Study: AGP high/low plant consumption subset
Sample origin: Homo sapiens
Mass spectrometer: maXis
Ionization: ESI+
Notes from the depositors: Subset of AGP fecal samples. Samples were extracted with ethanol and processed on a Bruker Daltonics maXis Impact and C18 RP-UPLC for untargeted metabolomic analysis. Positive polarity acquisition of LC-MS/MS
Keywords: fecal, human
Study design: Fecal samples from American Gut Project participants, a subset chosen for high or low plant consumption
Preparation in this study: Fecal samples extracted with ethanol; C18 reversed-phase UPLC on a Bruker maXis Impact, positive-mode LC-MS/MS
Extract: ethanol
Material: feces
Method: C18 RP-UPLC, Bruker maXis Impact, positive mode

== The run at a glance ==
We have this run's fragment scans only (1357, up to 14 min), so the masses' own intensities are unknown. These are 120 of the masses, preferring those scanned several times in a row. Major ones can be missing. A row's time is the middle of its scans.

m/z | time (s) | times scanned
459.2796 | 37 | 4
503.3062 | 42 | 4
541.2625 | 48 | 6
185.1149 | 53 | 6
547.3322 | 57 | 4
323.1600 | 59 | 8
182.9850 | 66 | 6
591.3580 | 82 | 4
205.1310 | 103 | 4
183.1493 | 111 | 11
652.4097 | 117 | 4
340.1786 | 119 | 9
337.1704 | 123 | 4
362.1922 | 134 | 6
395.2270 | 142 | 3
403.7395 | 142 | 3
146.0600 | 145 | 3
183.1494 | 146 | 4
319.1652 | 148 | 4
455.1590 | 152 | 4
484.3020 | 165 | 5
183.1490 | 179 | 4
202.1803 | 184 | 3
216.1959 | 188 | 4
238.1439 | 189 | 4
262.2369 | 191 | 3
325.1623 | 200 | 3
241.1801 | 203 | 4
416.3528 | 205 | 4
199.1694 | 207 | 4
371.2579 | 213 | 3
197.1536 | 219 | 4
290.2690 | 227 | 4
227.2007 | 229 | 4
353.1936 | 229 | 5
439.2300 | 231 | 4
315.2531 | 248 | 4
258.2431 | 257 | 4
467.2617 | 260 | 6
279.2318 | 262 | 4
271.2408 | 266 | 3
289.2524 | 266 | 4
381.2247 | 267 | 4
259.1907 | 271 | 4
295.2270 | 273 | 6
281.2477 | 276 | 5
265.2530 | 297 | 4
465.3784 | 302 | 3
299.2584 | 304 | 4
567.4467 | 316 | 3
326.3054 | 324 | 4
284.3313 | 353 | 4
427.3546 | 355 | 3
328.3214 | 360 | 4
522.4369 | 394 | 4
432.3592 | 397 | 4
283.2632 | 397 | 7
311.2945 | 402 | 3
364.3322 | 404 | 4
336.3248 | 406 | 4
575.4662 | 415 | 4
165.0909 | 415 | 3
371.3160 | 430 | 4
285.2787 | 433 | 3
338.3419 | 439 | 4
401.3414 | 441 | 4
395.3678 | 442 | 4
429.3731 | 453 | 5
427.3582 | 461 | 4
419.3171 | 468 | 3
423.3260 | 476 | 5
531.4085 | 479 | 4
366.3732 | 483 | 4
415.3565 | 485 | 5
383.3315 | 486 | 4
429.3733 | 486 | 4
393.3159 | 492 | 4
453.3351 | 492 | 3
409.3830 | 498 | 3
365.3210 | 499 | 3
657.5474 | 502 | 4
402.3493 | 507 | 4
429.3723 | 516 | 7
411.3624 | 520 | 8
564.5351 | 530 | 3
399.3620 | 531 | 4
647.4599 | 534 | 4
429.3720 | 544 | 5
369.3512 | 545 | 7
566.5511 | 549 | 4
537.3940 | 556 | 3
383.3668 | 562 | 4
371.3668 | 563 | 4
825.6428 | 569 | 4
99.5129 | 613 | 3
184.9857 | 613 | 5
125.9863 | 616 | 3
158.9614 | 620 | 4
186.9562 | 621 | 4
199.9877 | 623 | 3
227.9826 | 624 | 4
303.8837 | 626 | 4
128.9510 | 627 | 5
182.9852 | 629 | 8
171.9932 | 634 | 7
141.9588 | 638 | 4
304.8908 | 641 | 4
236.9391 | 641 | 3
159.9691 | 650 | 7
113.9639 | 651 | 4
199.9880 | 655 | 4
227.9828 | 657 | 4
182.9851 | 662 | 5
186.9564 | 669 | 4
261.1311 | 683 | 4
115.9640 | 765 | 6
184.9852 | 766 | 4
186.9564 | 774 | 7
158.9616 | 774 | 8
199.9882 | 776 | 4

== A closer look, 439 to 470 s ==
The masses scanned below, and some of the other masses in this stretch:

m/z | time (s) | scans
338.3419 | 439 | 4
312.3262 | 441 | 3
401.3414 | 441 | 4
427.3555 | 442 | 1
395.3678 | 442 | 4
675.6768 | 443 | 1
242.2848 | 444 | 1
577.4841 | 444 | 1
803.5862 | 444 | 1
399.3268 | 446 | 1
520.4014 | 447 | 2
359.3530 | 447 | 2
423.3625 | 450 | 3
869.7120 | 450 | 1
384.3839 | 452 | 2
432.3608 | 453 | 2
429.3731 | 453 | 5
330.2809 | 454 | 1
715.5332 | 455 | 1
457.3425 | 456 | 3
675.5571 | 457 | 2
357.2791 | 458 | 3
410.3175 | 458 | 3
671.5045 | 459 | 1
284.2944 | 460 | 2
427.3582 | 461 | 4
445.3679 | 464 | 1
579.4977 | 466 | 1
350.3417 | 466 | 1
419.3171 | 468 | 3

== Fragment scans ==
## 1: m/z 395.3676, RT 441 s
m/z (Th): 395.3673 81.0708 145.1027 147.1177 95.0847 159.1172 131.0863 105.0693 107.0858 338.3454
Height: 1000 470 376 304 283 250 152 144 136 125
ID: Likely formula C29H50O2 ([M+H-2H2O]+, ion C29H47+). This scan alone may not settle the call.
Fragment ions: m/z 81.0708 C6H9+ | m/z 95.0847 C7H11+ | m/z 105.0693 C8H9+ | m/z 107.0858 C8H11+ | m/z 131.0863 C10H11+ | m/z 147.1177 C11H15+ | m/z 159.1172 C12H15+ | m/z 395.3673 precursor
Possible structures for C29H50O2 [M+H-2H2O]+ (probability): Ikshusterol, CCC(CCC(C)C1CCC2C3C(O)C=C4CC(O)CCC4(C)C3CCC12C)C(C)C (11%) | none of these (89%)

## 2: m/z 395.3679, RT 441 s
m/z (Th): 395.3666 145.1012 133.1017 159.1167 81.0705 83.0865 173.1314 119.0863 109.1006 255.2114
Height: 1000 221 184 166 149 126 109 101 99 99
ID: Tentative composition C29H47+. Class: Steroids and steroid derivatives.
Fragment ions: m/z 81.0705 C6H9+ | m/z 83.0865 C6H11+ | m/z 109.1006 C8H13+ | m/z 119.0863 C9H11+ | m/z 133.1017 C10H13+ | m/z 145.1012 C11H13+ | m/z 159.1167 C12H15+ | m/z 255.2114 C19H27+ (C10H20 lost) | m/z 395.3666 precursor
Possible structures (probability): Ikshusterol, CCC(CCC(C)C1CCC2C3C(O)C=C4CC(O)CCC4(C)C3CCC12C)C(C)C as [M+H-2H2O]+ (19%) | Stigmast-4-ene-3,6-diol, CCC(CCC(C)C1CCC2C3CC(O)C4=CC(O)CCC4(C)C3CCC12C)C(C)C as [M+H-2H2O]+ (4%) | CCC(CCC(C)C1CCC2C3C=CC4=CC=CCC4(C)C3CCC12C)C(C)C as [M+H]+ (4%) | none of these (73%)

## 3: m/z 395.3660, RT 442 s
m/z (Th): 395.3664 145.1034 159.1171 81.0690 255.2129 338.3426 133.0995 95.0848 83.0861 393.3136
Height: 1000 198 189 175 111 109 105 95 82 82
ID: Tentative composition C29H47+. This scan alone may not settle the call.

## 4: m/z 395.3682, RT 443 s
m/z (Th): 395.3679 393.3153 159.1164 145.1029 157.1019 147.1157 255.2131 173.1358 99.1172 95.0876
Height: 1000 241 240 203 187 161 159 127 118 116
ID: Tentative composition C29H47+. This scan alone may not settle the call.

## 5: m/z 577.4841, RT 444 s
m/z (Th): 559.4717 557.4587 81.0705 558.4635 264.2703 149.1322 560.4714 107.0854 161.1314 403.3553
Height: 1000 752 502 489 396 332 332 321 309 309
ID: Tentative composition C36H65O5+.

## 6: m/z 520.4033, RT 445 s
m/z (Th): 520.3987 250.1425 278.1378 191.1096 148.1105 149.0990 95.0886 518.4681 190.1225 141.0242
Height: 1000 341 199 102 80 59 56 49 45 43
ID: Not annotated.

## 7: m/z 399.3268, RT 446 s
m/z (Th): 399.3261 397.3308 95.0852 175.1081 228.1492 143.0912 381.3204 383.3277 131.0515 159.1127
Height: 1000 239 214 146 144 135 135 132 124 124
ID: Low-mass fragments fit 95.0852 C7H11+.

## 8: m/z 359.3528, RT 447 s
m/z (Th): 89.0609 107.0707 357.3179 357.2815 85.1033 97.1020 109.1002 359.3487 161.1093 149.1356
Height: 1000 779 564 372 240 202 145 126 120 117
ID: Tentative composition C22H47O3+. This scan alone may not settle the call.

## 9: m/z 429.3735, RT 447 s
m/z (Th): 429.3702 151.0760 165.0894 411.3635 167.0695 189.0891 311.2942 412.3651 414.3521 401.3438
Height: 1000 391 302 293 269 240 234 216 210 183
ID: Neutral losses: H2O to 411.3635, C2H4 to 401.3438. Low-mass fragments fit 151.0760 C9H11O2+.

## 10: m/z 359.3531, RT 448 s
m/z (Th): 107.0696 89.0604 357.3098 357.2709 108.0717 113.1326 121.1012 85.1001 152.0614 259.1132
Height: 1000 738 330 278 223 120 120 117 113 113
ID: Likely formula C22H46O3 ([M+H]+, ion C22H47O3+). This scan alone may not settle the call.
Fragment ions: m/z 107.0696 C4H11O3+ | m/z 113.1326 C8H17+ | m/z 121.1012 C9H13+
Possible structures for C22H46O3 [M+H]+ (probability): 2-(2-octadecoxyethoxy)ethanol, CCCCCCCCCCCCCCCCCCOCCOCCO (35%) | 2-[2-(16-methylheptadecoxy)ethoxy]ethanol, CC(C)CCCCCCCCCCCCCCCOCCOCCO (4%) | none of these (61%)

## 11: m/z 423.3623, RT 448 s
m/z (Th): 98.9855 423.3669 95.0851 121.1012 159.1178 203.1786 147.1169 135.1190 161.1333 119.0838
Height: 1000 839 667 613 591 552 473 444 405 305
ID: Low-mass fragments fit 161.1333 C12H17+, 147.1169 C11H15+, 121.1012 C9H13+, 95.0851 C7H11+.

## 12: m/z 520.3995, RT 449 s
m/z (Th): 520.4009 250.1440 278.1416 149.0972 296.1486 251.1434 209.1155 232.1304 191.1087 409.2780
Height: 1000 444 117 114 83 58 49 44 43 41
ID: Tentative composition C31H54NO5+.
Fragment ions: m/z 149.0972 C10H13O+ | m/z 250.1440 C14H20NO3+ | m/z 251.1434 C18H19O+ | m/z 296.1486 C15H22NO5+ | m/z 520.4009 precursor

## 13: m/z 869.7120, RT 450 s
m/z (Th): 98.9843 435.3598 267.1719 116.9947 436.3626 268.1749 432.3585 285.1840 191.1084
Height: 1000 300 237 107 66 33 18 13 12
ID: Tentative composition C48H103O8P2+. This ion alone may not settle the call.
Fragment ions: m/z 98.9843 H4O4P+ | m/z 267.1719 C12H28O4P+ | m/z 435.3598 C24H52O4P+

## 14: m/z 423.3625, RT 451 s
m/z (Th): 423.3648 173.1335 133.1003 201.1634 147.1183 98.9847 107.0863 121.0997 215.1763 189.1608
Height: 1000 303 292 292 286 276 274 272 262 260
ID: Ion formula C30H47O+; adduct and structure open.

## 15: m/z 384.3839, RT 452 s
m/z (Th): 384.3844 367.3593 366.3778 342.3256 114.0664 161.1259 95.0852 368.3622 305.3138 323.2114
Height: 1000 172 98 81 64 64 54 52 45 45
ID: Ion formula C24H50NO2+; adduct and structure open.

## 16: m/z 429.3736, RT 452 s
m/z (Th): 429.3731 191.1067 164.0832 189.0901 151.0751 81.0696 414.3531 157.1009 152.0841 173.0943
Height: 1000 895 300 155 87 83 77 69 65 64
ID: Tentative composition C29H49O2+. This scan alone may not settle the call.
Fragment ions: m/z 81.0696 C6H9+ | m/z 151.0751 C9H11O2+ | m/z 157.1009 C12H13+ | m/z 164.0832 C10H12O2+• | m/z 191.1067 C12H15O2+ | m/z 429.3731 precursor

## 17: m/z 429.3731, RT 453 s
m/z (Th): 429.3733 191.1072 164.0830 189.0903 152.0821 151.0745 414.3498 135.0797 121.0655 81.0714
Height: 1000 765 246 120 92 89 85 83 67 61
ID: Tentative composition C29H49O2+. This scan alone may not settle the call.
Fragment ions: m/z 121.0655 C8H9O+ | m/z 135.0797 C9H11O+ | m/z 151.0745 C9H11O2+ | m/z 164.0830 C10H12O2+• | m/z 189.0903 C12H13O2+ | m/z 191.1072 C12H15O2+ | m/z 414.3498 C28H46O2+• | m/z 429.3733 precursor

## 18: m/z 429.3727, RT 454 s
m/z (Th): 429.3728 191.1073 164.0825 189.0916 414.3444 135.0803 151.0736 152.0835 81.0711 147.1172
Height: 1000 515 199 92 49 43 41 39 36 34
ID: Tentative composition C29H49O2+. This scan alone may not settle the call.
Fragment ions: m/z 135.0803 C9H11O+ | m/z 147.1172 C11H15+ | m/z 164.0825 C10H12O2+• | m/z 189.0916 C12H13O2+ | m/z 191.1073 C12H15O2+ | m/z 429.3728 precursor

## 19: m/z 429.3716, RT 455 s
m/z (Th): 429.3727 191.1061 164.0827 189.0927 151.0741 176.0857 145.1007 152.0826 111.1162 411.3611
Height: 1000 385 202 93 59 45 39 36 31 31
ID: Tentative composition C29H49O2+.
Fragment ions: m/z 111.1162 C8H15+ | m/z 145.1007 C11H13+ | m/z 164.0827 C10H12O2+• | m/z 191.1061 C12H15O2+ | m/z 411.3611 C29H47O+ (H2O lost) | m/z 429.3727 precursor

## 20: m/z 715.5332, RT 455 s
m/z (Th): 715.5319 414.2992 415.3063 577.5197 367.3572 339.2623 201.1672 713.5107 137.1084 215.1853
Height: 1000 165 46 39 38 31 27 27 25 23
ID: No confident match or formula.

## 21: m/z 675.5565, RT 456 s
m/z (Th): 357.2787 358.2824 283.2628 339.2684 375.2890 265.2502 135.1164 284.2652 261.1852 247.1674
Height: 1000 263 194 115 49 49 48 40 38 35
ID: Likely formula C42H74O6 ([M+H]+, ion C42H75O6+). Class: Steroids and steroid derivatives.
Fragment ions: m/z 135.1164 C10H15+ | m/z 283.2628 C18H35O2+ | m/z 339.2684 C24H35O+ | m/z 357.2787 C24H37O2+ | m/z 375.2890 C24H39O3+
Possible structures for C42H74O6 [M+H]+ (probability): CCCCCCC(O)CCCCCCCCCCC(=O)OC1CCC2(C)C(CCC3C2CC(O)C2(C)C(C(C)CCC(=O)O)CCC32)C1 (in silico) (8%) | CCCCCCC(O)CCCCCCCCCCC(=O)OC1CCC2(C)C(C1)CC(O)C1C2CCC2(C)C(C(C)CCC(=O)O)CCC12 (in silico) (6%) | none of these (86%)

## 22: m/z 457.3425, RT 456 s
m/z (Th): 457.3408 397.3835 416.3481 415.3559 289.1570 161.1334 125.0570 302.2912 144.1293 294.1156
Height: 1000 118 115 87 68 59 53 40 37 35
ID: Tentative composition C28H45N2O3+.

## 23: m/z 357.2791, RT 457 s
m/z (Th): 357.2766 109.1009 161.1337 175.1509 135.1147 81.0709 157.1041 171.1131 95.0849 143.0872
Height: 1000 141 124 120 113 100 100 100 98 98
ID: Low-mass fragments fit 109.1009 C8H13+, 95.0849 C7H11+.

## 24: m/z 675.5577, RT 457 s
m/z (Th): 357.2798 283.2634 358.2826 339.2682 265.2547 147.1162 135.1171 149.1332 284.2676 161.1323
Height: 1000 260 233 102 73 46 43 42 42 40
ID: Likely formula C42H74O6 ([M+H]+, ion C42H75O6+). Class: Steroids and steroid derivatives.
Fragment ions: m/z 135.1171 C10H15+ | m/z 147.1162 C11H15+ | m/z 149.1332 C11H17+ | m/z 283.2634 C18H35O2+ | m/z 339.2682 C24H35O+ | m/z 357.2798 C24H37O2+
Possible structures for C42H74O6 [M+H]+ (probability): CCCCCCC(O)CCCCCCCCCCC(=O)OC1CCC2(C)C(CCC3C2CC(O)C2(C)C(C(C)CCC(=O)O)CCC32)C1 (in silico) (8%) | CCCCCCC(O)CCCCCCCCCCC(=O)OC1CCC2(C)C(C1)CC(O)C1C2CCC2(C)C(C(C)CCC(=O)O)CCC12 (in silico) (6%) | none of these (86%)

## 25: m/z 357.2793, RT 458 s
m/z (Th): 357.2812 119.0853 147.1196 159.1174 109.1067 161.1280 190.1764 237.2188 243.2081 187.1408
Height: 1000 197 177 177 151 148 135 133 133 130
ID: Ion formula C24H37O2+; adduct and structure open. May be an in-source fragment.

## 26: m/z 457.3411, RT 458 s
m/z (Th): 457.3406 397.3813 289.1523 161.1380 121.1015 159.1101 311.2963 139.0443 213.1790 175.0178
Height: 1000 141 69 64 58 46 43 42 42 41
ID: Low-mass fragments fit 121.1015 C9H13+.

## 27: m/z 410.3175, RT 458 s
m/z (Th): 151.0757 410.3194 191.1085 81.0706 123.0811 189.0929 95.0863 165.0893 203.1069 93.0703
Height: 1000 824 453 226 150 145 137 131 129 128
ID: Low-mass fragments fit 123.0811 C8H11O+, 95.0863 C7H11+, 93.0703 C7H9+, 81.0706 C6H9+.

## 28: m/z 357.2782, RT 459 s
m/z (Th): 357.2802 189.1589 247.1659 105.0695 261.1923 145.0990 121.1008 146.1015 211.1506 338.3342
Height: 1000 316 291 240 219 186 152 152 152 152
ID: Tentative composition C24H37O2+. May be an in-source fragment. Some main peaks are unassigned, so the spectrum may be mixed.

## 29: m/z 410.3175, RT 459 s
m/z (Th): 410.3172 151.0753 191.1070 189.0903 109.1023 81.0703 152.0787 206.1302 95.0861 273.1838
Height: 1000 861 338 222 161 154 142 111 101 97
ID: Low-mass fragments fit 95.0861 C7H11+, 81.0703 C6H9+.

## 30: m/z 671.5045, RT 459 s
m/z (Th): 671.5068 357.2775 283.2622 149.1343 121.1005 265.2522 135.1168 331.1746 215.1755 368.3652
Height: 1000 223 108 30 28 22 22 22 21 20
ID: Low-mass fragments fit 135.1168 C10H15+, 121.1005 C9H13+.

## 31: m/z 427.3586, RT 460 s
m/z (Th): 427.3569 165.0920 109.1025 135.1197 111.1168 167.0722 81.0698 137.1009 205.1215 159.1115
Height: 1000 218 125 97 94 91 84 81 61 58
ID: Tentative composition C29H47O2+. This scan alone may not settle the call.

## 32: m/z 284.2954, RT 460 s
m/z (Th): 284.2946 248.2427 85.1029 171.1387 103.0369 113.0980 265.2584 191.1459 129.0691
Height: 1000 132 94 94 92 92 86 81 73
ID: Tentative composition C18H38NO+.

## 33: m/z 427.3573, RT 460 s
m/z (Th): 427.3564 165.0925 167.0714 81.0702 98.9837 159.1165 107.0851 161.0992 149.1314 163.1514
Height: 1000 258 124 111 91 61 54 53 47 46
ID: Tentative composition C29H47O2+.

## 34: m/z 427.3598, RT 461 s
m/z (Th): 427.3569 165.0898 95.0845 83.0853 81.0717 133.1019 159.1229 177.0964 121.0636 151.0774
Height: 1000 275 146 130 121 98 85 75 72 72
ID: Low-mass fragments fit 133.1019 C10H13+, 83.0853 C6H11+.

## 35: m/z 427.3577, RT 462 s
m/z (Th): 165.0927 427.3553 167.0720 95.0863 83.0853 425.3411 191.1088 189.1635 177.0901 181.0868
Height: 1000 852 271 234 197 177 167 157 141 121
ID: Tentative composition C29H47O2+.

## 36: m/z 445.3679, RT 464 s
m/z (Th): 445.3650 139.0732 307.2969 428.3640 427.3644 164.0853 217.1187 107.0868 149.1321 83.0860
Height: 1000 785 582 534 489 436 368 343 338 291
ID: Low-mass fragments fit 149.1321 C11H17+, 83.0860 C6H11+.

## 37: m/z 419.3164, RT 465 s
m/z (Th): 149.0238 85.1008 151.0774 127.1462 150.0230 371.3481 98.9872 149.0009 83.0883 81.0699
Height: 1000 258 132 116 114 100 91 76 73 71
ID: Likely formula C26H42O4 ([M+H]+, ion C26H43O4+). Class: Benzene and substituted derivatives.
Fragment ions: m/z 81.0699 C6H9+ | m/z 85.1008 C6H13+ | m/z 149.0238 C8H5O3+
Possible structures for C26H42O4 [M+H]+ (probability): Diisononyl phthalate, CC(C)CCCCCCOC(=O)c1ccccc1C(=O)OCCCCCCC(C)C (24%) | Octyl decyl phthalate, CCCCCCCCCCOC(=O)c1ccccc1C(=O)OCCCCCCCC (3%) | none of these (73%)

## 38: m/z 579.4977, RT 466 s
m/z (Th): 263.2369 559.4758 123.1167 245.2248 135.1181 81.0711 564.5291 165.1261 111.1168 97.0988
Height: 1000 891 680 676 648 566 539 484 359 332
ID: Tentative composition C36H67O5+.

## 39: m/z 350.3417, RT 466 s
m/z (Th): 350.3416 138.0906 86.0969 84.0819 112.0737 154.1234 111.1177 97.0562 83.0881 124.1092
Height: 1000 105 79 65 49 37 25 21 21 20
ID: Tentative composition C23H44NO+.

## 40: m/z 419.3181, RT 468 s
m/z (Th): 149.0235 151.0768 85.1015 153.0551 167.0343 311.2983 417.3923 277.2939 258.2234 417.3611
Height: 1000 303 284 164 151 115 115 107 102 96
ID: Low-mass fragments fit 153.0551 C8H9O3+, 85.1015 C6H13+.

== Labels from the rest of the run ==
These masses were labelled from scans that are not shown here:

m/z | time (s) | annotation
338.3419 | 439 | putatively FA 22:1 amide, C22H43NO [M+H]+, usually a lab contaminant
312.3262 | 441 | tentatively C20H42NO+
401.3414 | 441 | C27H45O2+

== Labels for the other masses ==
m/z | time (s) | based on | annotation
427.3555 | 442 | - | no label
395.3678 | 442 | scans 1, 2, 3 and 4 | probably C29H50O2 [M+H-2H2O]+
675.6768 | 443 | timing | probably [2M+H]+ of the molecule that gives 338.3419 (putatively FA 22:1 amide), usually a lab contaminant
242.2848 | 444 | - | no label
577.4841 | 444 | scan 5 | tentatively C36H65O5+
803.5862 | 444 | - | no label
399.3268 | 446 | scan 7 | no label
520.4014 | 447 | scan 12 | tentatively C31H54NO5+
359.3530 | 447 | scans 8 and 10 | probably C22H46O3 [M+H]+
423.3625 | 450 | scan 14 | probably C30H47O+
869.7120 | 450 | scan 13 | tentatively C48H103O8P2+
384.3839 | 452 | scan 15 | probably C24H50NO2+
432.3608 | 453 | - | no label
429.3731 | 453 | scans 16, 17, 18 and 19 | tentatively C29H49O2+
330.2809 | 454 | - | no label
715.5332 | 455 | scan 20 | no label
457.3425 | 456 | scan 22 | tentatively C28H45N2O3+
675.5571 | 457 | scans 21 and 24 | probably C42H74O6 [M+H]+
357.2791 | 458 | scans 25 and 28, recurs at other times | probably C24H37O2+ (perhaps background, or a peak's tail)
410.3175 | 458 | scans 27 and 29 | no label
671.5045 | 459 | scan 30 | no label
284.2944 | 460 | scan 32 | tentatively C18H38NO+
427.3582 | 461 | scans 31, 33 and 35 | tentatively C29H47O2+
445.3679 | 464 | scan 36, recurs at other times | no label (perhaps background, or a peak's tail)
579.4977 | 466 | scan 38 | tentatively C36H67O5+
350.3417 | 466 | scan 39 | tentatively C23H44NO+
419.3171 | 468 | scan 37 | probably C26H42O4 [M+H]+

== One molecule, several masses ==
- At 439 s, 2 masses probably come from one molecule, putatively FA 22:1 amide (C22H43NO), usually a lab contaminant: 338.3419 [M+H]+ and 675.6768 [2M+H]+.